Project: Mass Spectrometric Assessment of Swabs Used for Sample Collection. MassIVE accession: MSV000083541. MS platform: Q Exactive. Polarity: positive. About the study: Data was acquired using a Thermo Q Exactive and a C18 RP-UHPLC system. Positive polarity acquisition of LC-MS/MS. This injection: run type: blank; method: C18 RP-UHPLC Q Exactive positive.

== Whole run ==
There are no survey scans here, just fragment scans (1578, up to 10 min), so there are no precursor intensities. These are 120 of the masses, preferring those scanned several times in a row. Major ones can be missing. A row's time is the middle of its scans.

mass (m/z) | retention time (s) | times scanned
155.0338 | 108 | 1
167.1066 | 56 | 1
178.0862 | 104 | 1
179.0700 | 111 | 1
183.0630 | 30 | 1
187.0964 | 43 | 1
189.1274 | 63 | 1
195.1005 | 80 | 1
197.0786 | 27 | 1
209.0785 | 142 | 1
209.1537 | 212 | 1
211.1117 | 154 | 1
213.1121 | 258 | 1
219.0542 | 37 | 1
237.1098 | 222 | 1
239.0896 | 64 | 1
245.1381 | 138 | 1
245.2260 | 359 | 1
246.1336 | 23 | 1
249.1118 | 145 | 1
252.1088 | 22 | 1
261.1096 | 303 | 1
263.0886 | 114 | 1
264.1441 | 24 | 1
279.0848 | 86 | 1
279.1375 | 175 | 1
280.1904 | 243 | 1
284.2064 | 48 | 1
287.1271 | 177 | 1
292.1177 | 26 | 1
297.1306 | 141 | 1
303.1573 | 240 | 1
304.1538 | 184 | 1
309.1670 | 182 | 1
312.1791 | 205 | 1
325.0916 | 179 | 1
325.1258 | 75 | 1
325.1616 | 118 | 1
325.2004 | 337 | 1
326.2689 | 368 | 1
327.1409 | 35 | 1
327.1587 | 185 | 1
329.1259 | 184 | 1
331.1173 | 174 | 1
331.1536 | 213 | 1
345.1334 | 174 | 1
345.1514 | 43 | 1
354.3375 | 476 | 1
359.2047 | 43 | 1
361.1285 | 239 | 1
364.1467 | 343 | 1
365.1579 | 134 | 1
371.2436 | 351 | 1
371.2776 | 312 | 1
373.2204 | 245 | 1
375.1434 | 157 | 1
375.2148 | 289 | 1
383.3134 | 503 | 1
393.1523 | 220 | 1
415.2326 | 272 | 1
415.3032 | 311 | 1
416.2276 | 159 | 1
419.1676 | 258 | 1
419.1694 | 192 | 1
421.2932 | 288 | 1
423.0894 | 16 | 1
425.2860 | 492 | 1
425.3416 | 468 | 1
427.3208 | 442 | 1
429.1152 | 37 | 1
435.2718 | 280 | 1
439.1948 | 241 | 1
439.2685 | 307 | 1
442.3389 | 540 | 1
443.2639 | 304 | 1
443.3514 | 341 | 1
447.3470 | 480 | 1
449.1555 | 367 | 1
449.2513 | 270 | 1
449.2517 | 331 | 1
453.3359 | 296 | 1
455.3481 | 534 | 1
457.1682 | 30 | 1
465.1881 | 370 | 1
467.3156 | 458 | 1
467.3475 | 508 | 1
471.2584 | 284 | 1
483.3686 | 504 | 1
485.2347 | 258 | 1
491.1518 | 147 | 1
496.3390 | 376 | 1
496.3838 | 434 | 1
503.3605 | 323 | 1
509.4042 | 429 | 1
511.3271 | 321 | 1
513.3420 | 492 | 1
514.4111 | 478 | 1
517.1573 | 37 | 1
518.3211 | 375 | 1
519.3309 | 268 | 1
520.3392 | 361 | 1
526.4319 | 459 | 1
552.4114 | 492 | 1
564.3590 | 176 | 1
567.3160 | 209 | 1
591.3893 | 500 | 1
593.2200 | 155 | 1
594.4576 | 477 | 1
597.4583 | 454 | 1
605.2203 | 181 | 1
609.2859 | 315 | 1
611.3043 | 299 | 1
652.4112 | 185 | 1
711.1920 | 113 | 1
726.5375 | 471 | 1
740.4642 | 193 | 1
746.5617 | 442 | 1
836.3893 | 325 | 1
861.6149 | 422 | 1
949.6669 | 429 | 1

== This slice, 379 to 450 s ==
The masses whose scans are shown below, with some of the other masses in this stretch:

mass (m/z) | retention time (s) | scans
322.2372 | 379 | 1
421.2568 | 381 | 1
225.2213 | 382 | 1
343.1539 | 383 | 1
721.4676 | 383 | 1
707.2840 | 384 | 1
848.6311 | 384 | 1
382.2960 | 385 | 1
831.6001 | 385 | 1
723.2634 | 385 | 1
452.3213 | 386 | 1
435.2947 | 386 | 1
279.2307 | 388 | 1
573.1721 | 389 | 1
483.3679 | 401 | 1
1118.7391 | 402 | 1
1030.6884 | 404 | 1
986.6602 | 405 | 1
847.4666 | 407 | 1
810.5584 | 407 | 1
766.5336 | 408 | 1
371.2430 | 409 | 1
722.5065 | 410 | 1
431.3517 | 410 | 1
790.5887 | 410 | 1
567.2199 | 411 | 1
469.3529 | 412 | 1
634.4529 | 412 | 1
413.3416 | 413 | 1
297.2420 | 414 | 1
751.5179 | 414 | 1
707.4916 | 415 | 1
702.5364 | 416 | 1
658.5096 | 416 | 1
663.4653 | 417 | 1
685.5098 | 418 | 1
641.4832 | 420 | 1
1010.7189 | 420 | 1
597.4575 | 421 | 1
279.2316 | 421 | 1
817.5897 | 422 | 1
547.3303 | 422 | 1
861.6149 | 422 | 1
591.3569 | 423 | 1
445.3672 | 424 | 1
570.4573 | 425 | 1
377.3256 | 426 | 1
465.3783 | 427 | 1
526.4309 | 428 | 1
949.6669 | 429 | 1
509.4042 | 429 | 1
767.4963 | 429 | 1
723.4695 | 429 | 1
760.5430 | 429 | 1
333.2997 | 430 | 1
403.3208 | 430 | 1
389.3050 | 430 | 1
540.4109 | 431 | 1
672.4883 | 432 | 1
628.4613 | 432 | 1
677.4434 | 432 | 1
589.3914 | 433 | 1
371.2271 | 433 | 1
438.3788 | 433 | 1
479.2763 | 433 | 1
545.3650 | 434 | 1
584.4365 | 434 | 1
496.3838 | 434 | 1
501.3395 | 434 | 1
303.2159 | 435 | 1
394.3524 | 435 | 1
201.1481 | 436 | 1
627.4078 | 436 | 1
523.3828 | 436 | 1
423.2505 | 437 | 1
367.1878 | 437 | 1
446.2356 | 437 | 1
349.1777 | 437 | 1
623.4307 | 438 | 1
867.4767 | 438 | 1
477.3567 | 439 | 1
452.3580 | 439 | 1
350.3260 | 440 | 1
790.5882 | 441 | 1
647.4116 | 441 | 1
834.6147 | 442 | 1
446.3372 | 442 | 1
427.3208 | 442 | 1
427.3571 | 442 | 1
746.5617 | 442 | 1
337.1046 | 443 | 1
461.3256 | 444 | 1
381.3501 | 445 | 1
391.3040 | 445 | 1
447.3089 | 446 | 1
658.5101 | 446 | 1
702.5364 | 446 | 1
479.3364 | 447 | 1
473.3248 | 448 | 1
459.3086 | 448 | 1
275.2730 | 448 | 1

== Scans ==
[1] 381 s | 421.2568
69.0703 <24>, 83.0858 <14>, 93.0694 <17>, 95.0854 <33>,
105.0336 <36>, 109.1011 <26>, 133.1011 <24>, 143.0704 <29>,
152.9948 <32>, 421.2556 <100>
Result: Best ion formula, uncertain: C22H38NaO6+. This ion alone may not settle the call.
Peaks:
  69.0703 C5H9+
  83.0858 C6H11+
  93.0694 C7H9+
  95.0854 C7H11+
  105.0336 C7H5O+
  109.1011 C8H13+
  133.1011 C10H13+
  143.0704 C7H11O3+
  421.2556 C22H38NaO6+ precursor

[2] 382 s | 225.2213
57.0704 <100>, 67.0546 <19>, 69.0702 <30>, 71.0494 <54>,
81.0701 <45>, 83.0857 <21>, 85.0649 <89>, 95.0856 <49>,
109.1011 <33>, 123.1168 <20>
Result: Ion formula C15H29O+; adduct and structure open.
Peaks:
  57.0704 C4H9+
  67.0546 C5H7+
  69.0702 C5H9+
  71.0494 C4H7O+
  81.0701 C6H9+
  83.0857 C6H11+
  85.0649 C5H9O+
  95.0856 C7H11+
  109.1011 C8H13+
  123.1168 C9H15+

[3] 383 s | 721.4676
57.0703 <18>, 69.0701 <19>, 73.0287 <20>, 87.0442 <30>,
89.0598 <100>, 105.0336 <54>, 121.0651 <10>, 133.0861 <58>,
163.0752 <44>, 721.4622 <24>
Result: By mass alone: 133.0861 C6H13O3+, 121.0651 C8H9O+, 89.0598 C4H9O2+, 87.0442 C4H7O2+, 73.0287 C3H5O2+, 69.0701 C5H9+, 57.0703 C4H9+.

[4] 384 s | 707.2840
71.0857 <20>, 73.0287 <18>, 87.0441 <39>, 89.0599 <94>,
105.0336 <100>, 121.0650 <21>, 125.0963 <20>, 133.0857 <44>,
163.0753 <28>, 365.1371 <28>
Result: Best ion formula, uncertain: C40H44NaO10+. This ion alone may not settle the call.
Peaks:
  71.0857 C5H11+
  73.0287 C3H5O2+
  87.0441 C4H7O2+
  105.0336 C7H5O+
  121.0650 C8H9O+
  125.0963 C8H13O+
  163.0753 C10H11O2+

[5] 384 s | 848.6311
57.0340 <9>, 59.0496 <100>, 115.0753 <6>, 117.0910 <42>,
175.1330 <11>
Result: [M+NH4]+ of C42H86O15, probably CC(O)COC(C)COC(C)COC(C)COC(C)COC(C)COC(C)COC(C)COC(C)COC(C)COC(C)COC(C)COC(C)COC(C)CO. Class: Organooxygen compounds.
Peaks:
  57.0340 C3H5O+
  59.0496 C3H7O+
  115.0753 C6H11O2+
  117.0910 C6H13O2+
  175.1330 C9H19O3+
Structure candidates for C42H86O15 [M+NH4]+, most likely first:
  CC(O)COC(C)COC(C)COC(C)COC(C)COC(C)COC(C)COC(C)COC(C)COC(C)COC(C)COC(C)COC(C)COC(C)CO (0.78)
  not listed (0.22)

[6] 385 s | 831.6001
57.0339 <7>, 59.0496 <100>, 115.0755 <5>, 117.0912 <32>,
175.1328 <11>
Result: [M+H]+ of C42H86O15, probably CC(O)COC(C)COC(C)COC(C)COC(C)COC(C)COC(C)COC(C)COC(C)COC(C)COC(C)COC(C)COC(C)COC(C)CO. Class: Organooxygen compounds.
Peaks:
  57.0339 C3H5O+
  59.0496 C3H7O+
  115.0755 C6H11O2+
  117.0912 C6H13O2+
  175.1328 C9H19O3+
Structure candidates for C42H86O15 [M+H]+, most likely first:
  CC(O)COC(C)COC(C)COC(C)COC(C)COC(C)COC(C)COC(C)COC(C)COC(C)COC(C)COC(C)COC(C)COC(C)CO (0.79)
  not listed (0.21)

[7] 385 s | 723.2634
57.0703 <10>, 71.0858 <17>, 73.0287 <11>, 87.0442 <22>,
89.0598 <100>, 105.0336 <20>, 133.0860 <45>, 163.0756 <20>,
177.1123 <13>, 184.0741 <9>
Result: Formula candidates: C38H43O14+, score 0.71. Top candidate: [M+H]+ of C38H42O14. Assuming C38H43O14+: assigned product ions: 177.1123 C8H17O4+, 163.0756 C10H11O2+, 133.0860 C6H13O3+, 105.0336 C7H5O+, 89.0598 C4H9O2+, 87.0442 C4H7O2+, 73.0287 C3H5O2+, 71.0858 C5H11+, 57.0703 C4H9+.

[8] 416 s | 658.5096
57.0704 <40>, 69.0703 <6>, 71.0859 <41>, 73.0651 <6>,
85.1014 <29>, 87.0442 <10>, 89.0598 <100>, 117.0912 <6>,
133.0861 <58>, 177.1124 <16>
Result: [M+NH4]+ of C33H68O11; a weak lead is C13-Alcohol-10-ethoxylate, CCCCCCCCCCCCCOCCOCCOCCOCCOCCOCCOCCOCCOCCOCCO or something close to it. Class: Organooxygen compounds.
Peaks:
  57.0704 C4H9+
  69.0703 C5H9+
  71.0859 C5H11+
  73.0651 C4H9O+
  85.1014 C6H13+
  87.0442 C4H7O2+
  89.0598 C4H9O2+
  117.0912 C6H13O2+
  133.0861 C6H13O3+
  177.1124 C8H17O4+
Structure candidates for C33H68O11 [M+NH4]+, most likely first:
  C13-Alcohol-10-ethoxylate, CCCCCCCCCCCCCOCCOCCOCCOCCOCCOCCOCCOCCOCCOCCO (0.38)
  CC(C)CCCCCCCCCCOCCOCCOCCOCCOCCOCCOCCOCCOCCOCCO (0.04)
  not listed (0.58)

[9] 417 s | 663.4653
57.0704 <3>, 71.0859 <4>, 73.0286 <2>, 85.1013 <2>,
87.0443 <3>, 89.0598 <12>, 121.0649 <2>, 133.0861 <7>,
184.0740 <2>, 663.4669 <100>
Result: Appears at about the same time as scan 8, and the two masses fit one molecule, C33H68O11, as [M+NH4]+ there and [M+Na]+ here. So this ion is probably C33H68NaO11+.
Peaks:
  57.0704 C4H9+
  71.0859 C5H11+
  73.0286 C3H5O2+
  85.1013 C6H13+
  87.0443 C4H7O2+
  89.0598 C4H9O2+
  121.0649 C8H9O+
  133.0861 C6H13O3+
  663.4669 C33H68NaO11+ precursor

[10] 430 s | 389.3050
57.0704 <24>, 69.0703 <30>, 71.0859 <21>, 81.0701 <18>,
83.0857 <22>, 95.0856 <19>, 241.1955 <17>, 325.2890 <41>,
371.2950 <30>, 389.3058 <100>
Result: Ion formula C25H41O3+; adduct and structure open.
Peaks:
  57.0704 C4H9+
  69.0703 C5H9+
  71.0859 C5H11+
  81.0701 C6H9+
  83.0857 C6H11+
  95.0856 C7H11+
  241.1955 C18H25+
  325.2890 C24H37+
  371.2950 C25H39O2+
  389.3058 C25H41O3+ precursor

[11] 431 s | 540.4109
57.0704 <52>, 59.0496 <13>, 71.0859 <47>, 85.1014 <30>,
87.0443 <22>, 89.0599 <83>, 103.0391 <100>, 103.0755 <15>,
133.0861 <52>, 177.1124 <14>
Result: [M+NH4]+ of C27H54O9; a weak lead is CCCCCCCCCCCCCOCCOCCOCCOCCOCCOCCOCC(=O)O or something close to it. Class: Carboxylic acids and derivatives.
Peaks:
  57.0704 C4H9+
  59.0496 C3H7O+
  71.0859 C5H11+
  85.1014 C6H13+
  87.0443 C4H7O2+
  89.0599 C4H9O2+
  103.0391 C4H7O3+
  103.0755 C5H11O2+
  133.0861 C6H13O3+
  177.1124 C8H17O4+

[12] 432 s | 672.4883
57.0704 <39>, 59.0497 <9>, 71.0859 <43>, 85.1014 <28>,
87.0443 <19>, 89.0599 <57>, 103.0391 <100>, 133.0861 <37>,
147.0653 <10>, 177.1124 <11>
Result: [M+NH4]+ of C33H66O12; a weak lead is CCCCCCCCCCCCCOCCOCCOCCOCCOCCOCCOCCOCCOCCOCC(=O)O or something close to it. Class: Carboxylic acids and derivatives.
Peaks:
  57.0704 C4H9+
  59.0497 C3H7O+
  71.0859 C5H11+
  85.1014 C6H13+
  87.0443 C4H7O2+
  89.0599 C4H9O2+
  103.0391 C4H7O3+
  133.0861 C6H13O3+
  147.0653 C6H11O4+
  177.1124 C8H17O4+

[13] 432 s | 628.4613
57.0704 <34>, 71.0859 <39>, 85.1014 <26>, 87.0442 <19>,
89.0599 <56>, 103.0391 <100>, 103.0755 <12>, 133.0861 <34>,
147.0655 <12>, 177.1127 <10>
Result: [M+NH4]+ of C31H62O11; a weak lead is CCCCCCCCCCCCCOCCOCCOCCOCCOCCOCCOCCOCCOCC(=O)O or something close to it. Class: Carboxylic acids and derivatives.
Peaks:
  57.0704 C4H9+
  71.0859 C5H11+
  85.1014 C6H13+
  87.0442 C4H7O2+
  89.0599 C4H9O2+
  103.0391 C4H7O3+
  103.0755 C5H11O2+
  133.0861 C6H13O3+
  147.0655 C6H11O4+
  177.1127 C8H17O4+

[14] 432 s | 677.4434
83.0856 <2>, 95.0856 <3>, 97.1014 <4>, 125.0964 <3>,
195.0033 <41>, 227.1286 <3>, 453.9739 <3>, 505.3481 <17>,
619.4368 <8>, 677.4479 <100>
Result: Comes out with scan 12, and the two masses fit one molecule, C33H66O12, as [M+NH4]+ there and [M+Na]+ here. That would make the ion C33H66NaO12+.

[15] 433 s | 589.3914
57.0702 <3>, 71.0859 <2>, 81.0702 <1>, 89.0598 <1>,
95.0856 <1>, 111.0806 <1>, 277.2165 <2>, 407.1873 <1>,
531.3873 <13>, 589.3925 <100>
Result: Likely formula C29H58O10 ([M+Na]+, ion C29H58NaO10+).
Peaks:
  57.0702 C4H9+
  71.0859 C5H11+
  81.0702 C6H9+
  89.0598 C4H9O2+
  95.0856 C7H11+
  111.0806 C7H11O+
  277.2165 C18H29O2+
  531.3873 C27H56NaO8+
  589.3925 C29H58NaO10+ precursor
Structure candidates for C29H58O10 [M+Na]+, most likely first:
  CCCCCCCCCCCCCOCCOCCOCCOCCOCCOCCOCCOCC(=O)O (0.44)
  not listed (0.56)

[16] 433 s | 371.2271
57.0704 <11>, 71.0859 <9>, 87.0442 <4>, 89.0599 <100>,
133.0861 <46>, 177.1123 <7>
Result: Ion formula C16H35O9+; adduct and structure open. Class: Organooxygen compounds. May be an in-source fragment.
Peaks:
  57.0704 C4H9+
  71.0859 C5H11+
  87.0442 C4H7O2+
  89.0599 C4H9O2+
  133.0861 C6H13O3+
  177.1123 C8H17O4+

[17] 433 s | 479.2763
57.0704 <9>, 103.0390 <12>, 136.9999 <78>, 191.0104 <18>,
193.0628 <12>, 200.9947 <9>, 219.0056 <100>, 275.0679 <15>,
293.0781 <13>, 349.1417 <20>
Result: Formula candidates: C23H44O8P+, score 0.82. Top candidate: [M+H]+ of C23H43O8P. Assuming C23H44O8P+: fragments: 349.1417 C15H26O7P+, 293.0781 C11H18O7P+, 219.0056 C7H8O6P+, 200.9947 C7H6O5P+, 193.0628 C7H14O4P+, 191.0104 C6H8O5P+, 136.9999 C3H6O4P+, 103.0390 C4H7O3+, 57.0704 C4H9+.

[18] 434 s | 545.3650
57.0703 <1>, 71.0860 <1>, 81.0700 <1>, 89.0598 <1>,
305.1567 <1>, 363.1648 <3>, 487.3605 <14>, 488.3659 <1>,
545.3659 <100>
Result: Elutes with scan 11, and together they fit one molecule, C27H54O9, as [M+NH4]+ there and [M+Na]+ here. [M+Na]+ of C27H54O9; probably CCCCCCCCCCCCCOCCOCCOCCOCCOCCOCCOCC(=O)O or a near isomer. Class: Carboxylic acids and derivatives.
Peaks:
  57.0703 C4H9+
  71.0860 C5H11+
  81.0700 C6H9+
  89.0598 C4H9O2+
  305.1567 C12H26NaO7+
  487.3605 C25H52NaO7+
  545.3659 C27H54NaO9+ precursor

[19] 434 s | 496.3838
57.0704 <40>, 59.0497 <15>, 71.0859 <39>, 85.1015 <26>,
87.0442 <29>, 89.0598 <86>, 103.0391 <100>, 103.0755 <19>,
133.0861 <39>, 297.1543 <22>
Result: [M+NH4]+ of C25H50O8; a weak lead is CCCCCCCCCCCCCOCCOCCOCCOCCOCCOCC(=O)O or something close to it. Class: Carboxylic acids and derivatives.
Peaks:
  57.0704 C4H9+
  59.0497 C3H7O+
  71.0859 C5H11+
  85.1015 C6H13+
  87.0442 C4H7O2+
  89.0598 C4H9O2+
  103.0391 C4H7O3+
  103.0755 C5H11O2+
  133.0861 C6H13O3+
  297.1543 C12H25O8+

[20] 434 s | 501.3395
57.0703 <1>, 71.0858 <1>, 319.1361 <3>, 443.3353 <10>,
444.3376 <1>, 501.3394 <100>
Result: Elutes with scan 19, and together they fit one molecule, C25H50O8, as [M+NH4]+ there and [M+Na]+ here. [M+Na]+ of C25H50O8; probably CCCCCCCCCCCCCOCCOCCOCCOCCOCCOCC(=O)O or a near isomer. Class: Carboxylic acids and derivatives.
Peaks:
  57.0703 C4H9+
  71.0858 C5H11+
  319.1361 C12H24NaO8+
  501.3394 C25H50NaO8+ precursor

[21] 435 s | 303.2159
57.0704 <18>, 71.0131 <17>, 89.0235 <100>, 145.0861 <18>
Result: [M+H]+ of C16H30O5; best candidate, uncertain: dibutyl 2-butoxybutanedioate, CCCCOC(=O)CC(OCCCC)C(=O)OCCCC.
Peaks:
  57.0704 C4H9+
  71.0131 C3H3O2+
  89.0235 C3H5O3+
  145.0861 C7H13O3+
Structure candidates for C16H30O5 [M+H]+, most likely first:
  dibutyl 2-butoxybutanedioate, CCCCOC(=O)CC(OCCCC)C(=O)OCCCC (0.60)
  bis(2-methylpropyl) 2-(2-methylpropoxy)butanedioate, CC(C)COC(=O)CC(OCC(C)C)C(=O)OCC(C)C (0.09)
  not listed (0.31)

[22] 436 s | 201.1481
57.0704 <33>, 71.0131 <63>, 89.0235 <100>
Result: Likely formula C11H20O3 ([M+H]+, ion C11H21O3+).
Peaks:
  57.0704 C4H9+
  71.0131 C3H3O2+
  89.0235 C3H5O3+
Structure candidates for C11H20O3 [M+H]+, most likely first:
  octyl 3-oxopropanoate, CCCCCCCCOC(=O)CC=O (0.11)
  butyl 3-butoxyprop-2-enoate, CCCCOC=CC(=O)OCCCC (0.09)
  not listed (0.80)

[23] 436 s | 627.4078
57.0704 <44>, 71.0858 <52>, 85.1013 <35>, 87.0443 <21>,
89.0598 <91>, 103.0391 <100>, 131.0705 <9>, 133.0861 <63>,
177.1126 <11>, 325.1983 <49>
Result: Comes out with scan 21, and together they fit one molecule, C16H30O5, as [M+H]+ there and [2M+Na]+ here. So this ion is probably C32H60NaO10+.
Peaks:
  57.0704 C4H9+
  71.0858 C5H11+
  85.1013 C6H13+
  87.0443 C4H7O2+
  89.0598 C4H9O2+
  103.0391 C4H7O3+
  131.0705 C6H11O3+
  133.0861 C6H13O3+
  177.1126 C8H17O4+
  325.1983 C16H30NaO5+

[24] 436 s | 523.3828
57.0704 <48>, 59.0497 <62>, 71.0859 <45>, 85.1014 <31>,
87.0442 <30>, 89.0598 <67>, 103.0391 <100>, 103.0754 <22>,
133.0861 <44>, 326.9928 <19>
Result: Comes out with scan 18, and the two masses fit one molecule, C27H54O9, as [M+Na]+ there and [M+H]+ here. So this ion is probably C27H55O9+.
Peaks:
  57.0704 C4H9+
  59.0497 C3H7O+
  71.0859 C5H11+
  85.1014 C6H13+
  87.0442 C4H7O2+
  89.0598 C4H9O2+
  103.0391 C4H7O3+
  103.0754 C5H11O2+
  133.0861 C6H13O3+

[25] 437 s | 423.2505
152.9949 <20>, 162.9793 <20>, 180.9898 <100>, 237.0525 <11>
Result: [M+H]+ of C20H39O7P; best candidate, uncertain: dibutyl 2-dibutoxyphosphorylbutanedioate, CCCCOC(=O)CC(C(=O)OCCCC)P(=O)(OCCCC)OCCCC. Class: Organic phosphonic acids and derivatives.
Peaks:
  152.9949 C3H6O5P+
  162.9793 C4H4O5P+
  180.9898 C4H6O6P+
  237.0525 C8H14O6P+
Structure candidates for C20H39O7P [M+H]+, most likely first:
  dibutyl 2-dibutoxyphosphorylbutanedioate, CCCCOC(=O)CC(C(=O)OCCCC)P(=O)(OCCCC)OCCCC (0.63)
  not listed (0.37)

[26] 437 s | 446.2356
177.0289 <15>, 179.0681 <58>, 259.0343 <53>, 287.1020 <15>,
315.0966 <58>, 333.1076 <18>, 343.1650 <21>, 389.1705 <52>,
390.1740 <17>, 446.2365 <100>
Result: Best ion formula, uncertain: C20H39NaO7P+. What was isolated is the M+1 isotope of that ion.

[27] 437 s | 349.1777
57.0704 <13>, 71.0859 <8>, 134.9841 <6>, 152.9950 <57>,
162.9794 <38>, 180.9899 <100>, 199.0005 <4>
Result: Best ion formula, uncertain: C16H30O6P+. This ion alone may not settle the call.
Peaks:
  57.0704 C4H9+
  71.0859 C5H11+
  134.9841 C3H4O4P+
  152.9950 C3H6O5P+
  162.9794 C4H4O5P+
  180.9899 C4H6O6P+

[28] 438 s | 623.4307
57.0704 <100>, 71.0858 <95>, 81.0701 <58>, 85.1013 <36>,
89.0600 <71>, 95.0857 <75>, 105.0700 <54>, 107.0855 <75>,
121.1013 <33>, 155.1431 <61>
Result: Best ion formula, uncertain: C39H59O6+.
Peaks:
  57.0704 C4H9+
  71.0858 C5H11+
  81.0701 C6H9+
  85.1013 C6H13+
  95.0857 C7H11+
  105.0700 C8H9+
  107.0855 C8H11+
  121.1013 C9H13+
  155.1431 C10H19O+

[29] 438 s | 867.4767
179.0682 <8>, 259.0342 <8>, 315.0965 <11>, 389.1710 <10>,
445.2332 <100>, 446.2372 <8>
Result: Appears at about the same time as scan 25, and together they fit one molecule, C20H39O7P, as [M+H]+ there and [2M+Na]+ here. The ion is then C40H78NaO14P2+.
Peaks:
  179.0682 C8H12NaO3+
  259.0342 C8H13NaO6P+
  315.0965 C12H21NaO6P+
  389.1710 C16H31NaO7P+
  445.2332 C20H39NaO7P+

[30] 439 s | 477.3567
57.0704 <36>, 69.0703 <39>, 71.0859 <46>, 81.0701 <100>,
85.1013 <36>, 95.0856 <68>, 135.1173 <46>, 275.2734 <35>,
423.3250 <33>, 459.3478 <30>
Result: Likely formula C29H48O5 ([M+H]+, ion C29H49O5+).
Peaks:
  57.0704 C4H9+
  69.0703 C5H9+
  71.0859 C5H11+
  81.0701 C6H9+
  85.1013 C6H13+
  95.0856 C7H11+
  135.1173 C10H15+
  275.2734 C20H35+
  423.3250 C29H43O2+
  459.3478 C29H47O4+

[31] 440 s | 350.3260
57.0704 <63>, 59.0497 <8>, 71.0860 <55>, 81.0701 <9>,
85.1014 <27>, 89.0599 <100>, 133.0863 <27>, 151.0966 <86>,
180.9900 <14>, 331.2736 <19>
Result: [M+NH4]+ of C19H40O4; a weak lead is 2-[2-(2-tridecoxyethoxy)ethoxy]ethanol, CCCCCCCCCCCCCOCCOCCOCCO or something close to it. Class: Organooxygen compounds.
Peaks:
  57.0704 C4H9+
  59.0497 C3H7O+
  71.0860 C5H11+
  81.0701 C6H9+
  85.1014 C6H13+
  151.0966 C6H15O4+

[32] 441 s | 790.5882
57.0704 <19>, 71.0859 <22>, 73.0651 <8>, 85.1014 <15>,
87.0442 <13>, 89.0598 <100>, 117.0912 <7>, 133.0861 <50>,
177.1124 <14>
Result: Likely formula C39H80O14 ([M+NH4]+, ion C39H84NO14+). Class: Organooxygen compounds.
Peaks:
  57.0704 C4H9+
  71.0859 C5H11+
  73.0651 C4H9O+
  85.1014 C6H13+
  87.0442 C4H7O2+
  89.0598 C4H9O2+
  117.0912 C6H13O2+
  133.0861 C6H13O3+
  177.1124 C8H17O4+
Structure candidates for C39H80O14 [M+NH4]+, most likely first:
  CCCCCCCCCCCCCOCCOCCOCCOCCOCCOCCOCCOCCOCCOCCOCCOCCOCCO (0.26)
  CC(C)CCCCCCCCCCOCCOCCOCCOCCOCCOCCOCCOCCOCCOCCOCCOCCOCCO (0.05)
  not listed (0.69)

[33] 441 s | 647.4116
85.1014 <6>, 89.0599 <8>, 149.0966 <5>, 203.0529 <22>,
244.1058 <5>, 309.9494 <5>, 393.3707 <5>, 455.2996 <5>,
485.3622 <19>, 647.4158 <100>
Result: Best ion formula, uncertain: C35H60NaO9+.
Peaks:
  85.1014 C6H13+
  149.0966 C10H13O+
  203.0529 C6H12NaO6+
  393.3707 C24H50NaO2+
  647.4158 C35H60NaO9+ precursor

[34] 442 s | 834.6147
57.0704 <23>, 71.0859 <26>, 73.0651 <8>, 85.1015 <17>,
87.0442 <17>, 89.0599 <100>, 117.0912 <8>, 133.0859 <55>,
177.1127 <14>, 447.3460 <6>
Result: Likely formula C41H84O15 ([M+NH4]+, ion C41H88NO15+). Class: Organooxygen compounds.
Peaks:
  57.0704 C4H9+
  71.0859 C5H11+
  73.0651 C4H9O+
  85.1015 C6H13+
  87.0442 C4H7O2+
  89.0599 C4H9O2+
  117.0912 C6H13O2+
  133.0859 C6H13O3+
  177.1127 C8H17O4+
  447.3460 C28H47O4+
Structure candidates for C41H84O15 [M+NH4]+, most likely first:
  CCCCCCCCCCCCCOCCOCCOCCOCCOCCOCCOCCOCCOCCOCCOCCOCCOCCOCCO (0.28)
  CC(C)CCCCCCCCCCOCCOCCOCCOCCOCCOCCOCCOCCOCCOCCOCCOCCOCCOCCO (0.06)
  not listed (0.66)

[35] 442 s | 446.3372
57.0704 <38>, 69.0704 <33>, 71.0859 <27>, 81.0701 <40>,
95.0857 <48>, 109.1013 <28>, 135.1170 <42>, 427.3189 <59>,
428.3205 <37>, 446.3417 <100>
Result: Level 4: C26H43N3O3 | [M+H]+.
Peaks:
  57.0704 C4H9+
  69.0704 C5H9+
  71.0859 C5H11+
  81.0701 C6H9+
  95.0857 C7H11+
  109.1013 C8H13+
  135.1170 C10H15+
  427.3189 C26H41N3O2+•
  446.3417 C26H44N3O3+ precursor

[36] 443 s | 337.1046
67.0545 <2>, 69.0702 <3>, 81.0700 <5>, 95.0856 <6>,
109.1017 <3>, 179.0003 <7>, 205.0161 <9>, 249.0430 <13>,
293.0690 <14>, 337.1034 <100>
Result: Best ion formula, uncertain: C18H18NaO5+. A better scan would help confirm this.

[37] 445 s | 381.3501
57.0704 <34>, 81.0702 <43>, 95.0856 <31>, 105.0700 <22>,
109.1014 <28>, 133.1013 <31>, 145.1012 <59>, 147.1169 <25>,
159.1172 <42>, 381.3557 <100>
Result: Formula candidates: C28H45+, score 0.52. Assuming C28H45+: assigned product ions: 159.1172 C12H15+, 147.1169 C11H15+, 145.1012 C11H13+, 133.1013 C10H13+, 109.1014 C8H13+, 105.0700 C8H9+, 95.0856 C7H11+, 81.0702 C6H9+, 57.0704 C4H9+.

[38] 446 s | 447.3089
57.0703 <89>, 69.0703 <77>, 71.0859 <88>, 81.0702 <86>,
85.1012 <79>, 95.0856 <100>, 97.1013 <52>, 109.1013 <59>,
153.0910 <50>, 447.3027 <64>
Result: Best ion formula, uncertain: C27H43O5+.
Peaks:
  57.0703 C4H9+
  69.0703 C5H9+
  71.0859 C5H11+
  81.0702 C6H9+
  85.1012 C6H13+
  95.0856 C7H11+
  97.1013 C7H13+
  109.1013 C8H13+
  153.0910 C9H13O2+

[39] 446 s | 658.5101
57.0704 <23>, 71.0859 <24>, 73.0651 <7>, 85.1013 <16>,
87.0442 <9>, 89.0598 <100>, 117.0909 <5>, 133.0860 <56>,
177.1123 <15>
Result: [M+NH4]+ of C33H68O11; a weak lead is C13-Alcohol-10-ethoxylate, CCCCCCCCCCCCCOCCOCCOCCOCCOCCOCCOCCOCCOCCOCCO or something close to it. Class: Organooxygen compounds.
Peaks:
  57.0704 C4H9+
  71.0859 C5H11+
  73.0651 C4H9O+
  85.1013 C6H13+
  87.0442 C4H7O2+
  89.0598 C4H9O2+
  117.0909 C6H13O2+
  133.0860 C6H13O3+
  177.1123 C8H17O4+
Structure candidates for C33H68O11 [M+NH4]+, most likely first:
  C13-Alcohol-10-ethoxylate, CCCCCCCCCCCCCOCCOCCOCCOCCOCCOCCOCCOCCOCCOCCO (0.38)
  CC(C)CCCCCCCCCCOCCOCCOCCOCCOCCOCCOCCOCCOCCOCCO (0.04)
  not listed (0.58)

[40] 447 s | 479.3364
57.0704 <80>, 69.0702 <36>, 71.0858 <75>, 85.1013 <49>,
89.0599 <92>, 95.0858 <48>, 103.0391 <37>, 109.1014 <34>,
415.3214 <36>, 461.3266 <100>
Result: Ion formula C28H47O6+; adduct and structure open. A better scan would help confirm this.
Peaks:
  57.0704 C4H9+
  69.0702 C5H9+
  71.0858 C5H11+
  85.1013 C6H13+
  95.0858 C7H11+
  103.0391 C4H7O3+
  109.1014 C8H13+
  415.3214 C27H43O3+
  461.3266 C28H45O5+

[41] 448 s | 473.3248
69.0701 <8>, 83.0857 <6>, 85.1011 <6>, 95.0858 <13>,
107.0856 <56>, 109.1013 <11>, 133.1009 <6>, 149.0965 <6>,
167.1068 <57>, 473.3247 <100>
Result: Best ion formula, uncertain: C27H46NaO5+.
Peaks:
  69.0701 C5H9+
  83.0857 C6H11+
  85.1011 C6H13+
  95.0858 C7H11+
  107.0856 C8H11+
  109.1013 C8H13+
  133.1009 C10H13+
  149.0965 C10H13O+
  167.1068 C10H15O2+
  473.3247 C27H46NaO5+ precursor

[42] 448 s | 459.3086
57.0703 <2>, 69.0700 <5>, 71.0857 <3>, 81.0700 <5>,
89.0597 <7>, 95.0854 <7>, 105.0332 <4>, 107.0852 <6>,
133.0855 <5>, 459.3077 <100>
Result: By mass alone: 107.0852 C8H11+, 95.0854 C7H11+, 89.0597 C4H9O2+, 81.0700 C6H9+, 71.0857 C5H11+, 69.0700 C5H9+, 57.0703 C4H9+. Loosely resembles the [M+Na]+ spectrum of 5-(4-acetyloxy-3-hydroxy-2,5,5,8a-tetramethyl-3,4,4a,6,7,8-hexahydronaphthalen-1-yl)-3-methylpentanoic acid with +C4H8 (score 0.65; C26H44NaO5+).

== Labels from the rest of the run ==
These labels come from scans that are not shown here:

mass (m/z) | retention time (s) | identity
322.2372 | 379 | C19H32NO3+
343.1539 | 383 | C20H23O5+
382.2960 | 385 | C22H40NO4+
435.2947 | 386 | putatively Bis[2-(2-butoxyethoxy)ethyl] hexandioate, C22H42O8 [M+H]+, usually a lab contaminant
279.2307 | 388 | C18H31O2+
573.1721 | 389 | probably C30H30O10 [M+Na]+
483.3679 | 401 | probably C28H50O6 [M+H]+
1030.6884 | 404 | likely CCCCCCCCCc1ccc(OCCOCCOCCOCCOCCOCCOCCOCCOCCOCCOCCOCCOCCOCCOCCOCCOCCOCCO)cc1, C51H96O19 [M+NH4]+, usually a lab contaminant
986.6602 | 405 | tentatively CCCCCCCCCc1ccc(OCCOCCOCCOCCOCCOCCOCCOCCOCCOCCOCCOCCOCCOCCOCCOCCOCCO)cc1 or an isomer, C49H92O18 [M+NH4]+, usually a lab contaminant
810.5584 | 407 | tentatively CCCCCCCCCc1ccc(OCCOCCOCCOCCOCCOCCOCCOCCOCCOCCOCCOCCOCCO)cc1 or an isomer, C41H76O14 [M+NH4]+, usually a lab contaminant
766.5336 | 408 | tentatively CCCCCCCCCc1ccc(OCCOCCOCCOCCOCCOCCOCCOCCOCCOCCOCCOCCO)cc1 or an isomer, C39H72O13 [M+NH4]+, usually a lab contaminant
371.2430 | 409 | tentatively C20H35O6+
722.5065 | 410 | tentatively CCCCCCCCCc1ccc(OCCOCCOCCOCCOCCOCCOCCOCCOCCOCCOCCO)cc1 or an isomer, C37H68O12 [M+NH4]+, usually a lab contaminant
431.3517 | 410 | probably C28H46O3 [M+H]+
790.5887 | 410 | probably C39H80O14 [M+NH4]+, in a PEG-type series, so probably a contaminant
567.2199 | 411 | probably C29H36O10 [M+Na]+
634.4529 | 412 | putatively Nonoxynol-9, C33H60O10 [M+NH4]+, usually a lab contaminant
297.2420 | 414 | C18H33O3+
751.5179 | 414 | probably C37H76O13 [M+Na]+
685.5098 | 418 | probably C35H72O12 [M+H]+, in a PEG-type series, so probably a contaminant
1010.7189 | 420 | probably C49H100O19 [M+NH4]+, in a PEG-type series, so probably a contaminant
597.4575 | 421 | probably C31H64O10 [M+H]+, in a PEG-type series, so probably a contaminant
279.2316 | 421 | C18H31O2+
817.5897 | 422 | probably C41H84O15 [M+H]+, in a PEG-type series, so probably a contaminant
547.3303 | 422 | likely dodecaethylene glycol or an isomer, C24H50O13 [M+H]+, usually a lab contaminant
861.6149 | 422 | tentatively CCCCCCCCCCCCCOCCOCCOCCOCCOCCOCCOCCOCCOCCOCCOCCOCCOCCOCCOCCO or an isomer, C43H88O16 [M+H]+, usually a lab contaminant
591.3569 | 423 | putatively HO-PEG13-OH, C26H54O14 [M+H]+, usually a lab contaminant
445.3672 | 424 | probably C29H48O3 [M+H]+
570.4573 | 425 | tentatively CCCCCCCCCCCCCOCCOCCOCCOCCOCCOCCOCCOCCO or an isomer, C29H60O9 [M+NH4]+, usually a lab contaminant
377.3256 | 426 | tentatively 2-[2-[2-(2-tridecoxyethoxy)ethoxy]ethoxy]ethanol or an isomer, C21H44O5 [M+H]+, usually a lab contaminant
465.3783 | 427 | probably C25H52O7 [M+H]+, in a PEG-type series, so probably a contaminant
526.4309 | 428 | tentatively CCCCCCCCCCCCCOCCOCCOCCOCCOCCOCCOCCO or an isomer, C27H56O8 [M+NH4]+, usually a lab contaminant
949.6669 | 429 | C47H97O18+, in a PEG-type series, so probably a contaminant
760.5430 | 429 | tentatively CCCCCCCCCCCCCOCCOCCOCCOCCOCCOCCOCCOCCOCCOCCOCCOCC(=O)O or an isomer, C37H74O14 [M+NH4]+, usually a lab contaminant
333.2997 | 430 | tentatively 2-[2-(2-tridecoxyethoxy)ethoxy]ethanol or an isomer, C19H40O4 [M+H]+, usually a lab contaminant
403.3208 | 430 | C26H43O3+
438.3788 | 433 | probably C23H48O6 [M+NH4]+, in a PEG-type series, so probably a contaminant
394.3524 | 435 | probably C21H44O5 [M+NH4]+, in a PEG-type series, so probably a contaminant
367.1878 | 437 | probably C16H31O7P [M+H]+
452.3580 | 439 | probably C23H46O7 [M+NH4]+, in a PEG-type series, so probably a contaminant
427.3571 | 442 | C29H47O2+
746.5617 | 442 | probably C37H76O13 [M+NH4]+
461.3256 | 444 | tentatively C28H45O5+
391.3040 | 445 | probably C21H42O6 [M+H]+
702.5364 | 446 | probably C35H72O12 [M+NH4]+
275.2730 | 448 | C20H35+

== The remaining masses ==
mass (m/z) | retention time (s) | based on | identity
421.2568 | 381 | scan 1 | tentatively C22H38NaO6+
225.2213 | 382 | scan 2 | C15H29O+
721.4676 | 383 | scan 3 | unknown
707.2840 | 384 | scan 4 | tentatively C40H44NaO10+
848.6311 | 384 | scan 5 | likely CC(O)COC(C)COC(C)COC(C)COC(C)COC(C)COC(C)COC(C)COC(C)COC(C)COC(C)COC(C)COC(C)COC(C)CO, C42H86O15 [M+NH4]+, usually a lab contaminant
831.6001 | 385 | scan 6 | likely CC(O)COC(C)COC(C)COC(C)COC(C)COC(C)COC(C)COC(C)COC(C)COC(C)COC(C)COC(C)COC(C)COC(C)CO, C42H86O15 [M+H]+, usually a lab contaminant
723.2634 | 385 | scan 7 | unknown
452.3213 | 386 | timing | probably [M+NH4]+ of the molecule that gives 435.2947 (putatively Bis[2-(2-butoxyethoxy)ethyl] hexandioate), usually a lab contaminant
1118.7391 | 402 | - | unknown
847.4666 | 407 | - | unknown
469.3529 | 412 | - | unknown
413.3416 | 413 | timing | probably [M+H-H2O]+ of the molecule that gives 431.3517 (C28H46O3)
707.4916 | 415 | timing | probably [M+Na]+ of the molecule that gives 685.5098 (C35H72O12), in a PEG-type series, so probably a contaminant
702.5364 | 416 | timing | probably [M+NH4]+ of the molecule that gives 685.5098 (C35H72O12), in a PEG-type series, so probably a contaminant
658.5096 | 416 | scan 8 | tentatively C13-Alcohol-10-ethoxylate or an isomer, C33H68O11 [M+NH4]+, usually a lab contaminant
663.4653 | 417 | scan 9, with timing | probably [M+Na]+ of the molecule that gives 658.5096 (tentatively C13-Alcohol-10-ethoxylate or an isomer), usually a lab contaminant
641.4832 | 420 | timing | probably [M+H]+ of the molecule that gives 658.5096 (tentatively C13-Alcohol-10-ethoxylate or an isomer), usually a lab contaminant
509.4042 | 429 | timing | probably [M+H]+ of the molecule that gives 526.4309 (tentatively CCCCCCCCCCCCCOCCOCCOCCOCCOCCOCCOCCO or an isomer), usually a lab contaminant
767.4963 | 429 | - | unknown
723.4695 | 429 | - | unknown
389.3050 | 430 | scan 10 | C25H41O3+
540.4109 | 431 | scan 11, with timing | probably [M+NH4]+ of the molecule that gives 545.3650 (likely CCCCCCCCCCCCCOCCOCCOCCOCCOCCOCCOCC(=O)O or an isomer), usually a lab contaminant
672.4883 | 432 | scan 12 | tentatively CCCCCCCCCCCCCOCCOCCOCCOCCOCCOCCOCCOCCOCCOCC(=O)O or an isomer, C33H66O12 [M+NH4]+, usually a lab contaminant
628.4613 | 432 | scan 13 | tentatively CCCCCCCCCCCCCOCCOCCOCCOCCOCCOCCOCCOCCOCC(=O)O or an isomer, C31H62O11 [M+NH4]+, usually a lab contaminant
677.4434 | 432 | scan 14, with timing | probably [M+Na]+ of the molecule that gives 672.4883 (C33H66O12), usually a lab contaminant
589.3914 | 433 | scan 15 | probably C29H58O10 [M+Na]+, in a PEG-type series, so probably a contaminant
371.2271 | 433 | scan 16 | C16H35O9+
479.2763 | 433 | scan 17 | unknown
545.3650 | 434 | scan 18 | likely CCCCCCCCCCCCCOCCOCCOCCOCCOCCOCCOCC(=O)O or an isomer, C27H54O9 [M+Na]+, usually a lab contaminant
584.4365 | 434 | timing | probably [M+NH4]+ of the molecule that gives 589.3914 (C29H58O10), in a PEG-type series, so probably a contaminant
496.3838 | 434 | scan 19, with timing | probably [M+NH4]+ of the molecule that gives 501.3395 (likely CCCCCCCCCCCCCOCCOCCOCCOCCOCCOCC(=O)O or an isomer), usually a lab contaminant
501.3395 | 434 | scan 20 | likely CCCCCCCCCCCCCOCCOCCOCCOCCOCCOCC(=O)O or an isomer, C25H50O8 [M+Na]+, usually a lab contaminant
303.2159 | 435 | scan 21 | tentatively dibutyl 2-butoxybutanedioate, C16H30O5 [M+H]+, usually a lab contaminant
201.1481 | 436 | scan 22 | probably C11H20O3 [M+H]+
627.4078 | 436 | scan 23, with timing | probably [2M+Na]+ of the molecule that gives 303.2159 (tentatively dibutyl 2-butoxybutanedioate), usually a lab contaminant
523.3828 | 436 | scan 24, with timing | probably [M+H]+ of the molecule that gives 545.3650 (likely CCCCCCCCCCCCCOCCOCCOCCOCCOCCOCCOCC(=O)O or an isomer), usually a lab contaminant
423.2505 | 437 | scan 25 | tentatively dibutyl 2-dibutoxyphosphorylbutanedioate, C20H39O7P [M+H]+, usually a lab contaminant
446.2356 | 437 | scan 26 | perhaps an isotope peak of C20H39NaO7P+
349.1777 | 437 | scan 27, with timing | probably [M+H-H2O]+ of the molecule that gives 367.1878 (C16H31O7P)
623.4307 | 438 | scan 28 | tentatively C39H59O6+
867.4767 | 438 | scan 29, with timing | probably [2M+Na]+ of the molecule that gives 423.2505 (tentatively dibutyl 2-dibutoxyphosphorylbutanedioate), usually a lab contaminant
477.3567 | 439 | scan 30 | probably C29H48O5 [M+H]+
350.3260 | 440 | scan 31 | tentatively 2-[2-(2-tridecoxyethoxy)ethoxy]ethanol or an isomer, C19H40O4 [M+NH4]+, usually a lab contaminant
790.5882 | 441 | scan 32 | probably C39H80O14 [M+NH4]+
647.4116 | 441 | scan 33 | tentatively C35H60NaO9+
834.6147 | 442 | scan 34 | probably C41H84O15 [M+NH4]+
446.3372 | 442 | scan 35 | probably C26H43N3O3 [M+H]+
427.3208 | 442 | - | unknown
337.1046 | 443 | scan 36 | tentatively C18H18NaO5+
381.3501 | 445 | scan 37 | unknown
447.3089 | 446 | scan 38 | tentatively C27H43O5+
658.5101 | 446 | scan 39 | tentatively C13-Alcohol-10-ethoxylate or an isomer, C33H68O11 [M+NH4]+, usually a lab contaminant
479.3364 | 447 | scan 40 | probably C28H47O6+
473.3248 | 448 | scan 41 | tentatively C27H46NaO5+
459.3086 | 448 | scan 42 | unknown

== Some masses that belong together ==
- At 386 s, 2 masses probably come from one molecule, putatively Bis[2-(2-butoxyethoxy)ethyl] hexandioate (C22H42O8), usually a lab contaminant: 435.2947 [M+H]+ and 452.3213 [M+NH4]+.
- At 410 s, 2 masses probably come from one molecule, C28H46O3: 431.3517 [M+H]+ and 413.3416 [M+H-H2O]+.
- At 416 s, 3 masses probably come from one molecule, tentatively C13-Alcohol-10-ethoxylate or an isomer (C33H68O11), usually a lab contaminant: 658.5096 [M+NH4]+, 641.4832 [M+H]+ and 663.4653 [M+Na]+.
- At 418 s, 3 masses probably come from one molecule, C35H72O12, in a PEG-type series, so probably a contaminant: 685.5098 [M+H]+, 707.4916 [M+Na]+ and 702.5364 [M+NH4]+.
- At 428 s, 2 masses probably come from one molecule, tentatively CCCCCCCCCCCCCOCCOCCOCCOCCOCCOCCOCCO or an isomer (C27H56O8), usually a lab contaminant: 526.4309 [M+NH4]+ and 509.4042 [M+H]+.
- At 432 s, 2 masses probably come from one molecule, tentatively CCCCCCCCCCCCCOCCOCCOCCOCCOCCOCCOCCOCCOCCOCC(=O)O or an isomer (C33H66O12), usually a lab contaminant: 672.4883 [M+NH4]+ and 677.4434 [M+Na]+.
- At 433 s, 2 masses probably come from one molecule, C29H58O10, in a PEG-type series, so probably a contaminant: 589.3914 [M+Na]+ and 584.4365 [M+NH4]+.
- At 434 s, 3 masses probably come from one molecule, likely CCCCCCCCCCCCCOCCOCCOCCOCCOCCOCCOCC(=O)O or an isomer (C27H54O9), usually a lab contaminant: 545.3650 [M+Na]+, 523.3828 [M+H]+ and 540.4109 [M+NH4]+.
- At 434 s, 2 masses probably come from one molecule, likely CCCCCCCCCCCCCOCCOCCOCCOCCOCCOCC(=O)O or an isomer (C25H50O8), usually a lab contaminant: 501.3395 [M+Na]+ and 496.3838 [M+NH4]+.
- At 435 s, 2 masses probably come from one molecule, tentatively dibutyl 2-butoxybutanedioate (C16H30O5), usually a lab contaminant: 303.2159 [M+H]+ and 627.4078 [2M+Na]+.
- At 437 s, 2 masses probably come from one molecule, tentatively dibutyl 2-dibutoxyphosphorylbutanedioate (C20H39O7P), usually a lab contaminant: 423.2505 [M+H]+ and 867.4767 [2M+Na]+.
- At 437 s, 2 masses probably come from one molecule, C16H31O7P: 367.1878 [M+H]+ and 349.1777 [M+H-H2O]+.